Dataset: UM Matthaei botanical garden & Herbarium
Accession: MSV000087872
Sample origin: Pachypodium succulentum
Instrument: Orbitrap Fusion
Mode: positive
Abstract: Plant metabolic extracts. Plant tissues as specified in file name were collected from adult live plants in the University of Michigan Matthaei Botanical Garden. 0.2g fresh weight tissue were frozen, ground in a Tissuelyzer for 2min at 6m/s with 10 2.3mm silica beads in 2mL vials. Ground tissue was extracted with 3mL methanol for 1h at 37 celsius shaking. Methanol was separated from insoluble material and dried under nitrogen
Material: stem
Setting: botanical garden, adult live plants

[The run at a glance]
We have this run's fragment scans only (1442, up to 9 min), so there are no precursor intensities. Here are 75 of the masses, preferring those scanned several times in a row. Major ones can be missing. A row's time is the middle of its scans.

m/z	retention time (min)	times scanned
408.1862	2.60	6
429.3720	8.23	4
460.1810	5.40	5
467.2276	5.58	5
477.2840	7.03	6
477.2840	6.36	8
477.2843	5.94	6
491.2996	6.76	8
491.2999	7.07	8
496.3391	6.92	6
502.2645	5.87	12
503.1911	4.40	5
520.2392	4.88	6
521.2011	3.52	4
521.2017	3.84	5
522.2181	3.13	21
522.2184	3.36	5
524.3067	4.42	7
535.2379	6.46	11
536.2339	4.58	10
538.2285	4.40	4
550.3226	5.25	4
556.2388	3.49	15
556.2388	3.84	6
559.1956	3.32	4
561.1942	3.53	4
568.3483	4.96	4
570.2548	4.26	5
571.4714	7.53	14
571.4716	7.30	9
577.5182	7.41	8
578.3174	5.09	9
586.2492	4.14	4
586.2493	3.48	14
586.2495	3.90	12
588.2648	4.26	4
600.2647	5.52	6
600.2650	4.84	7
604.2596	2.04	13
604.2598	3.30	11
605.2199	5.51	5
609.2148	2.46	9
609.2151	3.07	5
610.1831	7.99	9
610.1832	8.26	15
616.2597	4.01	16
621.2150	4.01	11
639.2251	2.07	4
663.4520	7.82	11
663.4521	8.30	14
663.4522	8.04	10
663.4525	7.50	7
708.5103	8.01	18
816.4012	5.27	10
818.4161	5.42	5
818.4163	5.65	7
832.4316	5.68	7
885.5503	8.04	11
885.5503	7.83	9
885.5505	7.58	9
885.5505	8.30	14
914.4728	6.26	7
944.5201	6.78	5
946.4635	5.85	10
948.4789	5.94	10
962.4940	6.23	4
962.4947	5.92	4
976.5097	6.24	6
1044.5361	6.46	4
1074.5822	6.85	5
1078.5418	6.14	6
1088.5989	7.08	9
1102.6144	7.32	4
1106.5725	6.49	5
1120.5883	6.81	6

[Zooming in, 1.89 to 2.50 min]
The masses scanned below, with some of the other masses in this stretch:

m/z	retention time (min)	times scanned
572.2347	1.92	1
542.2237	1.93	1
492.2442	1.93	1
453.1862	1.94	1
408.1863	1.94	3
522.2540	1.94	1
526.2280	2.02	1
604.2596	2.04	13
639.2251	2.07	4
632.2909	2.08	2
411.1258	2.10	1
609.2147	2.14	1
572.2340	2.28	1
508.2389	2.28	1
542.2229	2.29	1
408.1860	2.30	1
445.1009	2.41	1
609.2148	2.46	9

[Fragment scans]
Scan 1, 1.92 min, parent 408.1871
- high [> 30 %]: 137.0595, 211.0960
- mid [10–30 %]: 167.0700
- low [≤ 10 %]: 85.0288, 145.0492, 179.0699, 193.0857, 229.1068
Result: C17H30NO10+; most likely C17H26O10 as [M+NH4]+. No structure assigned.
Peak assignments:
- 229.1068 C11H17O5+ (C6H13NO5 lost)
- 211.0960 C11H15O4+ (C6H15NO6 lost)
- 179.0699 C10H11O3+
- 167.0700 C9H11O3+
- 137.0595 C8H9O2+
Structure candidates for C17H26O10 [M+NH4]+, most likely first:
- Todatriol glucoside, COc1cc(CC(O)COC2OC(CO)C(O)C(O)C2O)cc(O)c1OC, p=0.14
- COc1cc(CC(O)CO)cc(OC)c1OC1OC(CO)C(O)C(O)C1O, p=0.06
- COc1cc(CC(O)COC2OC(CO)C(O)C(O)C2O)cc(OC)c1O, p=0.04
- something else, p=0.76

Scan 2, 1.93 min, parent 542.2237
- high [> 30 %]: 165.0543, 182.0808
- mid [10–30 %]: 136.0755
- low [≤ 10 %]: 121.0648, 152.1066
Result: Best ion formula, uncertain: C25H36NO12+. Another ion of the same compound would help confirm this.
Peak assignments:
- 182.0808 C9H12NO3+
- 165.0543 C9H9O3+
- 152.1066 C9H14NO+
- 136.0755 C8H10NO+

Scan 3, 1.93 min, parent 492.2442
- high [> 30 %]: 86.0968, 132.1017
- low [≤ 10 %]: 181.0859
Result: Level 4: C22H38NO11+.

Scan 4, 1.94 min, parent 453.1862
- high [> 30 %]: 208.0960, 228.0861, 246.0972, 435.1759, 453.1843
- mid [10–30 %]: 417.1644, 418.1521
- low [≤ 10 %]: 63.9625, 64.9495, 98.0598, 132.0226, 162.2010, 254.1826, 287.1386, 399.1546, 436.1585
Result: Best ion formula, uncertain: C21H29N2O9+.
Peak assignments:
- 453.1843 precursor
- 436.1585 C21H26NO9+ (NH3 lost)
- 435.1759 C21H27N2O8+ (H2O lost)
- 417.1644 C21H25N2O7+ (2 H2O lost)
- 399.1546 C21H23N2O6+ (3 H2O lost)
- 287.1386 C16H19N2O3+ (C5H10O6 lost)
- 246.0972 C10H16NO6+
- 228.0861 C10H14NO5+
- 208.0960 C11H14NO3+
- 98.0598 C5H8NO+

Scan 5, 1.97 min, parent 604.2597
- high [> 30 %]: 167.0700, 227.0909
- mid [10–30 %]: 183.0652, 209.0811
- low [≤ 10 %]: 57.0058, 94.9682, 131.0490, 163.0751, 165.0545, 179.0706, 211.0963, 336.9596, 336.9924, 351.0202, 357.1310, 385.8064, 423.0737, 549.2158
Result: C27H42NO14+; most likely C27H38O14 as [M+NH4]+. No structure assigned.
Peak assignments:
- 227.0909 C11H15O5+
- 209.0811 C11H13O4+
- 183.0652 C9H11O4+
- 179.0706 C10H11O3+
- 167.0700 C9H11O3+
- 163.0751 C10H11O2+
Structure candidates for C27H38O14 [M+NH4]+, most likely first:
- COc1cc(C(OC2OC(CO)C(O)C(O)C2O)C(CO)Oc2c(OC)cc(CC(O)CO)cc2OC)ccc1O (in silico), p=0.14
- COc1cc(C(O)C(CO)Oc2c(OC)cc(CC(O)CO)cc2OC)ccc1OC1OC(CO)C(O)C(O)C1O (in silico), p=0.04
- something else, p=0.82

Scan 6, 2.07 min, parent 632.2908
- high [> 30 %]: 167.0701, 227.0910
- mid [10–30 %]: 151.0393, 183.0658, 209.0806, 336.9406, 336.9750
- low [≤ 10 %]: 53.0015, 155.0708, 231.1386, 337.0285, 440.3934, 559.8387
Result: Best ion formula, uncertain: C29H46NO14+.
Peak assignments:
- 231.1386 C15H19O2+
- 227.0910 C11H15O5+
- 209.0806 C11H13O4+
- 183.0658 C9H11O4+
- 167.0701 C9H11O3+
- 155.0708 C8H11O3+
- 151.0393 C8H7O3+
- 53.0015 C3HO+

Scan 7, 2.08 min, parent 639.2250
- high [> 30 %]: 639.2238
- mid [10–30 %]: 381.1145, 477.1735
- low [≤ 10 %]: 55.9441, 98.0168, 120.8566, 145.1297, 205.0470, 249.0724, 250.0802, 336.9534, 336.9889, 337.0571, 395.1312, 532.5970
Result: C28H40NaO15+; most likely C28H40O15 as [M+Na]+. No structure assigned.
Peak assignments:
- 639.2238 precursor
- 477.1735 C22H30NaO10+ (C6H10O5 lost)
- 395.1312 C17H24NaO9+
- 381.1145 C16H22NaO9+
- 250.0802 C11H15NaO5+•
- 249.0724 C11H14NaO5+
- 205.0470 C9H10NaO4+
Structure candidates for C28H40O15 [M+Na]+, most likely first:
- COc1cc(CC(O)CO)cc(OC)c1OC(CO)C(O)c1cc(OC)c(OC2OC(CO)C(O)C(O)C2O)c(OC)c1 (in silico), p=0.15
- something else, p=0.85

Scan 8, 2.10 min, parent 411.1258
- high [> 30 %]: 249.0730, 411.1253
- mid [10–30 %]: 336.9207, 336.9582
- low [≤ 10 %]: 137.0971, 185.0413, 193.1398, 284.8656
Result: [M+Na]+ of C17H24O10; a weak lead is Verbenalin, COC(=O)C1=COC(OC2OC(CO)C(O)C(O)C2O)C2C(C)CC(=O)C12 or something close to it.
Peak assignments:
- 411.1253 precursor
- 249.0730 C11H14NaO5+ (C6H10O5 lost)
- 185.0413 C6H10NaO5+

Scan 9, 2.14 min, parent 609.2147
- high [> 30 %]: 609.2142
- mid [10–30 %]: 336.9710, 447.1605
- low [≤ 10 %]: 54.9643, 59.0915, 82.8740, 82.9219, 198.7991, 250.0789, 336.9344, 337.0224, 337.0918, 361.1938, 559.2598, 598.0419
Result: Best ion formula, uncertain: C27H38NaO14+.

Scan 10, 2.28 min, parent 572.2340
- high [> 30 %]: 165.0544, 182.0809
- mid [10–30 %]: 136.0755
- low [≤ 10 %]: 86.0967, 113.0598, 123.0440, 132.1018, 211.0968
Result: Formula candidates: C26H38NO13+, score 0.87. Assuming C26H38NO13+: assigned ions: 182.0809 C9H12NO3+, 165.0544 C9H9O3+.

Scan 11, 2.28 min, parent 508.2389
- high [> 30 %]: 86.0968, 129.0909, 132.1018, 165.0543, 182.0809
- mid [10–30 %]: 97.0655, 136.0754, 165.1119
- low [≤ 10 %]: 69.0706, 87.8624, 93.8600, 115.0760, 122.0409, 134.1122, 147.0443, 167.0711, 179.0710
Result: Formula candidates: C22H38NO12+, score 0.90. Assuming C22H38NO12+: fragments: 182.0809 C9H12NO3+, 165.1119 C7H17O4+, 165.0543 C9H9O3+, 129.0909 C7H13O2+, 115.0760 C6H11O2+, 97.0655 C6H9O+, 69.0706 C5H9+.

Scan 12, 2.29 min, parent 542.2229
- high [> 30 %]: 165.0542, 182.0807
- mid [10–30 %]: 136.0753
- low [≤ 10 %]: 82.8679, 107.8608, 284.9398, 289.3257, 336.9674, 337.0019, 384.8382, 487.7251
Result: Best ion formula, uncertain: C25H36NO12+. A better scan would help confirm this.
Peak assignments:
- 182.0807 C9H12NO3+
- 165.0542 C9H9O3+

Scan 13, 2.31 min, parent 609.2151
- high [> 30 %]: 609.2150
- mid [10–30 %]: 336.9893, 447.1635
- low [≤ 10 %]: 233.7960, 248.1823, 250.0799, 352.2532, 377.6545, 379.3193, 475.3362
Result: Best ion formula, uncertain: C27H38NaO14+. A better scan would help confirm this.

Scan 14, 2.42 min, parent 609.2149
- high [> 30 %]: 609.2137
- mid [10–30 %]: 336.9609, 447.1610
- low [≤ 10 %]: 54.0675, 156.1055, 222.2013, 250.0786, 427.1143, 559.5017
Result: Best ion formula, uncertain: C27H38NaO14+.

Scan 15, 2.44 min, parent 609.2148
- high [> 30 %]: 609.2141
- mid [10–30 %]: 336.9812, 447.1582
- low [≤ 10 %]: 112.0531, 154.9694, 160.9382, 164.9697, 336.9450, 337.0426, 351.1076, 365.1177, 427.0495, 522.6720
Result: Best ion formula, uncertain: C27H38NaO14+. A better scan would help confirm this.

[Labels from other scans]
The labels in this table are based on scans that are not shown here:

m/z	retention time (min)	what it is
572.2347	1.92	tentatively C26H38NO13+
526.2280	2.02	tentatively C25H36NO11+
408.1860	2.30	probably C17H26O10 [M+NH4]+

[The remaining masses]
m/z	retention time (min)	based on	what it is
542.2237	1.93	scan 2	tentatively C25H36NO12+
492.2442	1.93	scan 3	C22H38NO11+
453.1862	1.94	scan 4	tentatively C21H29N2O9+
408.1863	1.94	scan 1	probably C17H26O10 [M+NH4]+
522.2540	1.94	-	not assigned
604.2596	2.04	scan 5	probably C27H38O14 [M+NH4]+
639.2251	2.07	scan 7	probably C28H40O15 [M+Na]+
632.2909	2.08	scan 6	tentatively C29H46NO14+
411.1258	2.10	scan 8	tentatively Verbenalin or an isomer, C17H24O10 [M+Na]+
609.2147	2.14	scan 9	tentatively C27H38NaO14+
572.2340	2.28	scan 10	not assigned
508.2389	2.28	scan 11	not assigned
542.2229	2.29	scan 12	tentatively C25H36NO12+
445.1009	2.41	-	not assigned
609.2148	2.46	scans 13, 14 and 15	tentatively C27H38NaO14+